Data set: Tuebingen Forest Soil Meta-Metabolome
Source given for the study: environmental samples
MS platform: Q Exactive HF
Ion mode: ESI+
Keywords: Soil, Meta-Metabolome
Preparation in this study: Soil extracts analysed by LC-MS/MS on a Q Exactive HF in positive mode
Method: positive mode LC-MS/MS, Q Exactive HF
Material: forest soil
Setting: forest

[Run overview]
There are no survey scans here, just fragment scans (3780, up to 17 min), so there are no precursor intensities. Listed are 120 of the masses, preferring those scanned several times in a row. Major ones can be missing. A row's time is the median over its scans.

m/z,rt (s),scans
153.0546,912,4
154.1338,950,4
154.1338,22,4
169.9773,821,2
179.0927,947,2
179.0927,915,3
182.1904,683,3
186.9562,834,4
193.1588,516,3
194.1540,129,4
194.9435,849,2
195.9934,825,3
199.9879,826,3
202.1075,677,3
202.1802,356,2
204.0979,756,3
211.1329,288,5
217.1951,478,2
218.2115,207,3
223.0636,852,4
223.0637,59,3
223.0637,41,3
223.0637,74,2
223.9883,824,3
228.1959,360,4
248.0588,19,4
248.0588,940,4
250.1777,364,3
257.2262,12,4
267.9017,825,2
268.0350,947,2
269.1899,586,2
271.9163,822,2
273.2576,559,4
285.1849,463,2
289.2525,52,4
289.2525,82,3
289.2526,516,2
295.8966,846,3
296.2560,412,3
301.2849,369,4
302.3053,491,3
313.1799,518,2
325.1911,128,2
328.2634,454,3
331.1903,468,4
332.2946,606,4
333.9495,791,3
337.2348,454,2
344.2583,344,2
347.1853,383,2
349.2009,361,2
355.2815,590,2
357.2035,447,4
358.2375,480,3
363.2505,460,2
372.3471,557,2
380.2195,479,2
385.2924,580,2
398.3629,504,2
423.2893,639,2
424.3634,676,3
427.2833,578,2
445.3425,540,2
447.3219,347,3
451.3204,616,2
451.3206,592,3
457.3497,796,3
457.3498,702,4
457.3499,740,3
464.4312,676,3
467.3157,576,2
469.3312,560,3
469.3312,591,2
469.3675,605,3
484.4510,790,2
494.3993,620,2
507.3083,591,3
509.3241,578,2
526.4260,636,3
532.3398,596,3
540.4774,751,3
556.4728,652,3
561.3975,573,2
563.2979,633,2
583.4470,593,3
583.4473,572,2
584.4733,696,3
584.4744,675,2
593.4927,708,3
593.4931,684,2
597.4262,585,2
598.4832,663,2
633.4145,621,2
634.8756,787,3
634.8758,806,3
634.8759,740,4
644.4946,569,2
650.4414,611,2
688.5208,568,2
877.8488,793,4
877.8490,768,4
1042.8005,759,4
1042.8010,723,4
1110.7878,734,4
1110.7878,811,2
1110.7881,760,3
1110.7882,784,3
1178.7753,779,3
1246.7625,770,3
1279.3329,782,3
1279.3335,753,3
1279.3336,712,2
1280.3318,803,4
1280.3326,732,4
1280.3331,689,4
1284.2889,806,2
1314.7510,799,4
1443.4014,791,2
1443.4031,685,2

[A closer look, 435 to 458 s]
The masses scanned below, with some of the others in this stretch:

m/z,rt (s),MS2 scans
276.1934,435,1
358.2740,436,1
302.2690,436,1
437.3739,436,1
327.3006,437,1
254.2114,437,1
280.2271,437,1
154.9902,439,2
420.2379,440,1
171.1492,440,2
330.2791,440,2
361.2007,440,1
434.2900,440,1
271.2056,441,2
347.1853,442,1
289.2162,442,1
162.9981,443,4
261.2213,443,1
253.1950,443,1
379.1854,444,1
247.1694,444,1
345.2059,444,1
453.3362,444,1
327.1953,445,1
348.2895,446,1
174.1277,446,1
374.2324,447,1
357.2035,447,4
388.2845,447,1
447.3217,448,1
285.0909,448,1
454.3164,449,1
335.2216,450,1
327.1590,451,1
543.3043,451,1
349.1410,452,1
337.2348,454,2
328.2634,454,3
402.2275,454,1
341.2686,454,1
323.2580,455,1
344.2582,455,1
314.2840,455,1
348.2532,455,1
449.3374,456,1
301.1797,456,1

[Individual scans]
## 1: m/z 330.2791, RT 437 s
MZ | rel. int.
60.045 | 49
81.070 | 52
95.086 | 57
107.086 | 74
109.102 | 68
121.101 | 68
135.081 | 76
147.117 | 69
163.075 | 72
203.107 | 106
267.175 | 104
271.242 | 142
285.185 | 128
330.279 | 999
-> Tentative composition C22H36NO+.
Structure candidates for C22H35NO [M+H]+, most likely first: CC(C=CC1=C(C)CCCC1(C)C)=CC=CC(C)CC=NCCO, p=14% | CN=C(C)C1CCC2C3CCC4=CC(O)CCC4(C)C3CCC12C, p=6% | CC=C1C(=O)CC2C3CCC4CC(NC)CCC4(C)C3CCC12C, p=5% | other, p=75%
Peak formulas, by exact mass: 330.279: precursor | 271.242: C20H31+ | 147.117: C11H15+ | 135.081: C9H11O+ | 109.102: C8H13+ | 107.086: C8H11+ | 95.086: C7H11+ | 81.070: C6H9+ | 60.045: C2H6NO+

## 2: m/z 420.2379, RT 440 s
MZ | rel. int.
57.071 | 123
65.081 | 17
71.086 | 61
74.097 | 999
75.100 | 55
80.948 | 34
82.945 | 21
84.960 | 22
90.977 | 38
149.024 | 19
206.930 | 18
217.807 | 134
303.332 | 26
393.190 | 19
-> The ion is C23H34NO6+. This ion alone may not settle the call.
Peak formulas, by exact mass: 74.097: C4H12N+ | 71.086: C5H11+ | 57.071: C4H9+

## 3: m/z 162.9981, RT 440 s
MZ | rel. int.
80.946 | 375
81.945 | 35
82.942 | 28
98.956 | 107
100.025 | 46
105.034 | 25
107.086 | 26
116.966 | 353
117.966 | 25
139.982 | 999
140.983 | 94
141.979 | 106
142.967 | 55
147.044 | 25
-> Reads as inorganic or metal-containing ion.

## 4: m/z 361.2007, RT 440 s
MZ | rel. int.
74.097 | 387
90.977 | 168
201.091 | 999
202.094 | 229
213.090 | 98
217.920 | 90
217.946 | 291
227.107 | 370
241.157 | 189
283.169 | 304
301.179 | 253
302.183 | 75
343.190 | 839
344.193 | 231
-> Ion C21H29O5+, likely [M+H]+ of C21H28O5; structure open.
Structure candidates for C21H28O5 [M+H]+, most likely first: COC(=O)C1(C)CCCC2(C)c3ccc(C(C)(C)OO)cc3C(=O)CC12, p=7% | COC(=O)C1(C)CCCC2(C)c3cc(OC)cc(CCO)c3C(=O)CC12, p=5% | other, p=88%
Peak formulas, by exact mass: 343.190: C21H27O4+ | 283.169: C19H23O2+ | 227.107: C15H15O2+ | 201.091: C13H13O2+

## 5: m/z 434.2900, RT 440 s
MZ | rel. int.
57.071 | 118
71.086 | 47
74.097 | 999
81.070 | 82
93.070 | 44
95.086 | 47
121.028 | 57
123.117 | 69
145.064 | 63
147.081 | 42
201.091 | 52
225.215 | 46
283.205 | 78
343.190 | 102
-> Tentative composition C25H40NO5+.
Structure candidates for C25H36O5 [M+NH4]+, most likely first: manoalide, CC(=CCCC1=CCC(C2=CC(=O)OC2O)OC1O)CCC1=C(C)CCCC1(C)C, p=12% | CC(=CCCC(C=O)=CCC(O)C1=CC(=O)OC1O)CCC1=C(C)CCCC1(C)C, p=11% | other, p=77%
Peak formulas, by exact mass: 283.205: C20H27O+ | 201.091: C13H13O2+ | 147.081: C10H11O+ | 145.064: C10H9O+ | 123.117: C9H15+ | 121.028: C7H5O2+ | 95.086: C7H11+ | 93.070: C7H9+ | 81.070: C6H9+ | 74.097: C4H12N+ | 71.086: C5H11+ | 57.071: C4H9+

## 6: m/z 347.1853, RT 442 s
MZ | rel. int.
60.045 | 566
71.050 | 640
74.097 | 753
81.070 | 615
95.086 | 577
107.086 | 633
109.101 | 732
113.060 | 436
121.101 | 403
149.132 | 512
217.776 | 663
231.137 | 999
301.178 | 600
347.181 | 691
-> By mass alone: 149.132 C11H17+, 113.060 C6H9O2+, 109.101 C8H13+, 107.086 C8H11+, 95.086 C7H11+, 81.070 C6H9+. No formula scored well. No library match.

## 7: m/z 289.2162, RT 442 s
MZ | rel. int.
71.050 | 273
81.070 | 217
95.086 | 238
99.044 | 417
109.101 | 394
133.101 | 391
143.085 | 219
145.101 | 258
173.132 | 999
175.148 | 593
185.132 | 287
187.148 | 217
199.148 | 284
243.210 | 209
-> The ion is C19H29O2+.
Peak formulas, by exact mass: 243.210: C18H27+ | 199.148: C15H19+ | 187.148: C14H19+ | 185.132: C14H17+ | 175.148: C13H19+ | 173.132: C13H17+ | 145.101: C11H13+ | 143.085: C11H11+ | 109.101: C8H13+ | 99.044: C5H7O2+ | 95.086: C7H11+ | 81.070: C6H9+ | 71.050: C4H7O+

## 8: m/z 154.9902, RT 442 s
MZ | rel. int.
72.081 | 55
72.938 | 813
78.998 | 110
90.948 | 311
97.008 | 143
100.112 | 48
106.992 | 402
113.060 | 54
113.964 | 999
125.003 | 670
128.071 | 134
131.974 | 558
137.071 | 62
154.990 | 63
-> Likely iron adduct ion: FeC4H7N2O+.

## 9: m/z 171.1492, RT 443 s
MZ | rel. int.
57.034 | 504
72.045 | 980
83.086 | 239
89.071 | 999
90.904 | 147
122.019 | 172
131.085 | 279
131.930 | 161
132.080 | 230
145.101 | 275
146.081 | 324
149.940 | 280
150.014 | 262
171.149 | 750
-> Ion C9H19N2O+, likely [M+H]+ of C9H18N2O; structure open.
Peak formulas, by exact mass: 171.149: precursor | 89.071: C3H9N2O+ | 83.086: C6H11+ | 72.045: C3H6NO+ | 57.034: C3H5O+

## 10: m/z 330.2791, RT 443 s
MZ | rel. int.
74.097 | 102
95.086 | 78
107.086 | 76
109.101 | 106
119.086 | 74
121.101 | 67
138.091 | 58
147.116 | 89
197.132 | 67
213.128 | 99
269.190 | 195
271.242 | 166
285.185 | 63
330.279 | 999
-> Tentative composition C22H36NO+.
Structure candidates, most likely first: CC(C=CC1=C(C)CCCC1(C)C)=CC=CC(C)CC=NCCO as [M+H]+, p=7% | CC12CCC(=O)C=C1CCC1C2CCC2(C)C1CCC2[N+](C)(C)C as [M]+, p=6% | CC(C=CC1=C(C)CCCC1(C)C)=CC=CC(C)C=CNCCO as [M+H]+, p=4% | other, p=83%
Peak formulas, by exact mass: 330.279: precursor | 271.242: C20H31+ | 147.116: C11H15+ | 138.091: C8H12NO+ | 119.086: C9H11+ | 109.101: C8H13+ | 107.086: C8H11+ | 95.086: C7H11+ | 74.097: C4H12N+

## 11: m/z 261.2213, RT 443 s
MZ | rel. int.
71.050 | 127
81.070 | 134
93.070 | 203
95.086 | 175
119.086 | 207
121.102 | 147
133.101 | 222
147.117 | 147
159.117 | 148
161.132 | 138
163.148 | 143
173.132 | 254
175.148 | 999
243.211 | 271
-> The ion is C18H29O+.
Peak formulas, by exact mass: 243.211: C18H27+ | 175.148: C13H19+ | 173.132: C13H17+ | 163.148: C12H19+ | 161.132: C12H17+ | 159.117: C12H15+ | 147.117: C11H15+ | 119.086: C9H11+ | 95.086: C7H11+ | 93.070: C7H9+ | 81.070: C6H9+ | 71.050: C4H7O+

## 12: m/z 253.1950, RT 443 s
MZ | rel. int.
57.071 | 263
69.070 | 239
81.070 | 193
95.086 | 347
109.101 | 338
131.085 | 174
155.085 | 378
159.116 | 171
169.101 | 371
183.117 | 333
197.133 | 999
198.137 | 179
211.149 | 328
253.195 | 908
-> The ion is C19H25+. May be an in-source fragment.
Peak formulas, by exact mass: 253.195: precursor | 211.149: C16H19+ | 197.133: C15H17+ | 183.117: C14H15+ | 169.101: C13H13+ | 159.116: C12H15+ | 155.085: C12H11+ | 131.085: C10H11+ | 109.101: C8H13+ | 95.086: C7H11+ | 81.070: C6H9+ | 69.070: C5H9+ | 57.071: C4H9+

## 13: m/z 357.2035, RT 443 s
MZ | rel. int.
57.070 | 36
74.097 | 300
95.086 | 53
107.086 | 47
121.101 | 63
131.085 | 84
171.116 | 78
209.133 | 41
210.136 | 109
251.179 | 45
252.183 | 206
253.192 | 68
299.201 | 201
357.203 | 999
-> The ion is C20H30NaO4+. This scan alone may not settle the call.

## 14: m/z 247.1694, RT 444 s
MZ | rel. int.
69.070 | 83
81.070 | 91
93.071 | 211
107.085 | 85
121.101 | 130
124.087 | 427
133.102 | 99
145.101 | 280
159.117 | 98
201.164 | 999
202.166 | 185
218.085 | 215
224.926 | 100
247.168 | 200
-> Ion C16H23O2+, likely [M+H]+ of C16H22O2; structure open.
Peak formulas, by exact mass: 247.168: precursor | 201.164: C15H21+ | 159.117: C12H15+ | 145.101: C11H13+ | 107.085: C8H11+ | 93.071: C7H9+ | 81.070: C6H9+ | 69.070: C5H9+

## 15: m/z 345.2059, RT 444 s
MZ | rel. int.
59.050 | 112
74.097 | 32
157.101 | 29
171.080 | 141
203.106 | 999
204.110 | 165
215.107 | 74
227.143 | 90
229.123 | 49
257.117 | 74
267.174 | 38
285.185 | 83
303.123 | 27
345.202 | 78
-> Ion C21H29O4+, likely [M+H]+ of C21H28O4; structure open. Likely class: Prenol lipids.
Structure candidates for C21H28O4 [M+H]+, most likely first: Methyl 15-hydroxy-7-oxodehydroabietate, COC(=O)C1(C)CCCC2(C)c3ccc(C(C)(C)O)cc3C(=O)CC12, p=38% | COC(=O)C1(C)CCCC2(C)c3cc(OC)c(C(C)=O)cc3CCC12, p=27% | COC(=O)C1(C)CCCC2(C)c3cc(O)c(C(C)C)cc3C(=O)CC12, p=5% | other, p=30%
Peak formulas, by exact mass: 285.185: C19H25O2+ | 257.117: C16H17O3+ | 229.123: C15H17O2+ | 227.143: C16H19O+ | 215.107: C14H15O2+ | 203.106: C13H15O2+ | 171.080: C12H11O+ | 59.050: C3H7O+

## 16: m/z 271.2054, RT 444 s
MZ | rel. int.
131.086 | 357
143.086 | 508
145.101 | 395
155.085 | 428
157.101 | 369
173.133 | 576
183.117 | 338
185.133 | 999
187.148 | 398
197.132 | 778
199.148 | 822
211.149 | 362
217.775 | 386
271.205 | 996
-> By mass alone: 173.133 C13H17+, 155.085 C12H11+, 143.086 C11H11+, 131.086 C10H11+. No formula scored well. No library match.

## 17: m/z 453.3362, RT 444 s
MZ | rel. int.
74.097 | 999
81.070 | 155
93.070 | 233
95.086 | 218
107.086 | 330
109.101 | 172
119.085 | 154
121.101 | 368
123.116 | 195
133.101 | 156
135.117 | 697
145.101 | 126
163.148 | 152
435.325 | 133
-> The ion is C30H45O3+.
Peak formulas, by exact mass: 435.325: C30H43O2+ | 163.148: C12H19+ | 145.101: C11H13+ | 135.117: C10H15+ | 123.116: C9H15+ | 119.085: C9H11+ | 109.101: C8H13+ | 107.086: C8H11+ | 95.086: C7H11+ | 93.070: C7H9+ | 81.070: C6H9+

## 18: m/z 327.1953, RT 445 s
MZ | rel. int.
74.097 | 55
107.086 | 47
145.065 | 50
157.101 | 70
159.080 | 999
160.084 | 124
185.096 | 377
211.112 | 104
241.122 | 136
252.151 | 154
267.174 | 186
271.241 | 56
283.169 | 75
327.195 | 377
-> The ion is C21H27O3+.
Peak formulas, by exact mass: 327.195: precursor | 283.169: C19H23O2+ | 267.174: C19H23O+ | 252.151: C18H20O+• | 241.122: C16H17O2+ | 211.112: C15H15O+ | 185.096: C13H13O+ | 159.080: C11H11O+ | 157.101: C12H13+ | 145.065: C10H9O+ | 107.086: C8H11+

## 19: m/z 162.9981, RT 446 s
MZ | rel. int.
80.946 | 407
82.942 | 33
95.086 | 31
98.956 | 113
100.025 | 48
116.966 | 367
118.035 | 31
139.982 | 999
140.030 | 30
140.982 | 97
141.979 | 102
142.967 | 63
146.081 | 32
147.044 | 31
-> Reads as inorganic or metal-containing ion.

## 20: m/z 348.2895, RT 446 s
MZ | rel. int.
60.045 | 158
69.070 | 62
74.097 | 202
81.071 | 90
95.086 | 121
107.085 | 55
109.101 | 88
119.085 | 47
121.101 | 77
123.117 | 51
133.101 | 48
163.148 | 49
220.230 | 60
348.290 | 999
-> The ion is C22H38NO2+.
Peak formulas, by exact mass: 348.290: precursor | 163.148: C12H19+ | 123.117: C9H15+ | 119.085: C9H11+ | 109.101: C8H13+ | 107.085: C8H11+ | 95.086: C7H11+ | 81.071: C6H9+ | 74.097: C4H12N+ | 69.070: C5H9+ | 60.045: C2H6NO+

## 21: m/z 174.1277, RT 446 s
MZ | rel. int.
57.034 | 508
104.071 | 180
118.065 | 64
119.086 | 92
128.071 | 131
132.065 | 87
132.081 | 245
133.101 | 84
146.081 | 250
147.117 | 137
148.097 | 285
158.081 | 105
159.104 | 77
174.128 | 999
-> Tentative composition C12H16N+.

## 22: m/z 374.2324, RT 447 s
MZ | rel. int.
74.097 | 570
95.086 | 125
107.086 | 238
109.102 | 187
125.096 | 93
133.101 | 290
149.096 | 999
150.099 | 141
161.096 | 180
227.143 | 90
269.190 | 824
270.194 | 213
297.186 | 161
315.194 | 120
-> The ion is C22H32NO4+.
Peak formulas, by exact mass: 297.186: C20H25O2+ | 269.190: C19H25O+ | 227.143: C16H19O+ | 161.096: C11H13O+ | 149.096: C10H13O+ | 125.096: C8H13O+ | 109.102: C8H13+ | 107.086: C8H11+ | 95.086: C7H11+ | 74.097: C4H12N+

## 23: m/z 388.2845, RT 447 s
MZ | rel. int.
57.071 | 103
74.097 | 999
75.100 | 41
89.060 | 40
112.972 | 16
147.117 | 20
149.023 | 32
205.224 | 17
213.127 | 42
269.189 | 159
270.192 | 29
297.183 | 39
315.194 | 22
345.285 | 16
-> Tentative composition C24H38NO3+.
Structure candidates for C24H37NO3 [M+H]+, most likely first: CC(C)(C)NC(=O)C1CCC2C3CCC45OC4C(=O)CCC5(C)C3CCC12C, p=10% | CC(C)(C)NC(=O)C1CCC2C3CCC4=C(O)C(=O)CCC4(C)C3CCC12C, p=8% | other, p=82%
Peak formulas, by exact mass: 269.189: C19H25O+ | 213.127: C15H17O+ | 74.097: C4H12N+ | 57.071: C4H9+

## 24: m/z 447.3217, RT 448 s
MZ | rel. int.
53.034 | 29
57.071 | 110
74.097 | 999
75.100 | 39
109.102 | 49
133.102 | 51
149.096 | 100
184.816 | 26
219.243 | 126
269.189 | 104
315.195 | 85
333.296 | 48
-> By mass alone: 149.096 C10H13O+. No formula scored well. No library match.

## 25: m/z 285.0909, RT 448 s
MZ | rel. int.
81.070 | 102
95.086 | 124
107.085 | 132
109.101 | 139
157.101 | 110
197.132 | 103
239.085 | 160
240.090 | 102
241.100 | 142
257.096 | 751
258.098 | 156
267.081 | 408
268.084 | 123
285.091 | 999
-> Ion C20H13O2+, likely [M+H]+ of C20H12O2; structure open.

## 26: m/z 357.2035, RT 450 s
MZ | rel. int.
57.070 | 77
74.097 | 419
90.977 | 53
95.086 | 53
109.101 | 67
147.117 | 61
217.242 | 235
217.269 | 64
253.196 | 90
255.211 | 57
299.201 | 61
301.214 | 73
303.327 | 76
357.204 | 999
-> The ion is C20H30NaO4+. This scan alone may not settle the call.

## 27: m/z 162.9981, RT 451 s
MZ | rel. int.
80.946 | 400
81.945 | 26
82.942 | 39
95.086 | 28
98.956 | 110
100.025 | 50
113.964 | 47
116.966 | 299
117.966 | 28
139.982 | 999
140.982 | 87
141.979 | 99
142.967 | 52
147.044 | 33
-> Reads as inorganic or metal-containing ion.

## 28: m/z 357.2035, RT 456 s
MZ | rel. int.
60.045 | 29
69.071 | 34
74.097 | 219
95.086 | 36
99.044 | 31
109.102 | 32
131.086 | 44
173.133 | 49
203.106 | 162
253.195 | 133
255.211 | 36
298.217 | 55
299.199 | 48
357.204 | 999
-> Ion C20H30NaO4+, likely [M+Na]+ of C20H30O4; structure open. This scan alone may not settle the call.
Peak formulas, by exact mass: 357.204: precursor | 299.199: C18H28NaO2+ | 255.211: C19H27+ | 253.195: C19H25+ | 203.106: C13H15O2+ | 173.133: C13H17+ | 131.086: C10H11+ | 109.102: C8H13+ | 99.044: C5H7O2+ | 95.086: C7H11+ | 69.071: C5H9+

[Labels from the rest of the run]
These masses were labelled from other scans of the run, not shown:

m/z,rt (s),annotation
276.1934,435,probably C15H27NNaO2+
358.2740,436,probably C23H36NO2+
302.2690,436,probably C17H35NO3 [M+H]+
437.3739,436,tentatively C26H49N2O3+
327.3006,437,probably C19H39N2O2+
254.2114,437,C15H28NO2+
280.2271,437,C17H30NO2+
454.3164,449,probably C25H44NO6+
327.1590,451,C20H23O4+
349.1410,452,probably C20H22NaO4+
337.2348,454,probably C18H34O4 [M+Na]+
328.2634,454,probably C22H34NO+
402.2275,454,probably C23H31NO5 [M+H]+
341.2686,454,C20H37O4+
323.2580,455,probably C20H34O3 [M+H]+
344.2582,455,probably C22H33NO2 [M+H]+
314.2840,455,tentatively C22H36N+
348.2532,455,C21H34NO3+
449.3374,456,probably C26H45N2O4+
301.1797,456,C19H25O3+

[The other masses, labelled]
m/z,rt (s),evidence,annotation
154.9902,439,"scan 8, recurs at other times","probably an iron adduct ion (perhaps background, or a peak's tail)"
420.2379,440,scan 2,probably C23H34NO6+
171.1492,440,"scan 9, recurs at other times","probably C9H18N2O [M+H]+ (perhaps background, or a peak's tail)"
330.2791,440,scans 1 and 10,tentatively C22H36NO+
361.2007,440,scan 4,probably C21H28O5 [M+H]+
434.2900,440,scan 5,tentatively C25H40NO5+
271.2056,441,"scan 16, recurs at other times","unassigned (perhaps background, or a peak's tail)"
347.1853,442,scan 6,unassigned
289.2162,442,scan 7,C19H29O2+
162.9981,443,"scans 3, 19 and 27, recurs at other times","probably an inorganic or metal-containing ion (perhaps background, or a peak's tail)"
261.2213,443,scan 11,C18H29O+
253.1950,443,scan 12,C19H25+
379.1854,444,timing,probably [M+2Na-H]+ of the molecule that gives 357.2035 (C20H30O4)
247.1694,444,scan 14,probably C16H22O2 [M+H]+
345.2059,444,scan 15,probably C21H28O4 [M+H]+
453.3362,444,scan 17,C30H45O3+
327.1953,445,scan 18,C21H27O3+
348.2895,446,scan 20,C22H38NO2+
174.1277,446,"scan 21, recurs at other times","tentatively C12H16N+ (perhaps background, or a peak's tail)"
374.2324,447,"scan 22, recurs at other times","C22H32NO4+ (perhaps background, or a peak's tail)"
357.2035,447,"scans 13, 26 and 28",probably C20H30O4 [M+Na]+
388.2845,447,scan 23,tentatively C24H38NO3+
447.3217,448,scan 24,unassigned
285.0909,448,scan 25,probably C20H12O2 [M+H]+
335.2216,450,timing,probably [M+H]+ of the molecule that gives 357.2035 (C20H30O4)
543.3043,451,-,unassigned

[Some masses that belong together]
- At 447 s, 3 masses probably come from one molecule, C20H30O4: 357.2035 [M+Na]+, 335.2216 [M+H]+ and 379.1854 [M+2Na-H]+.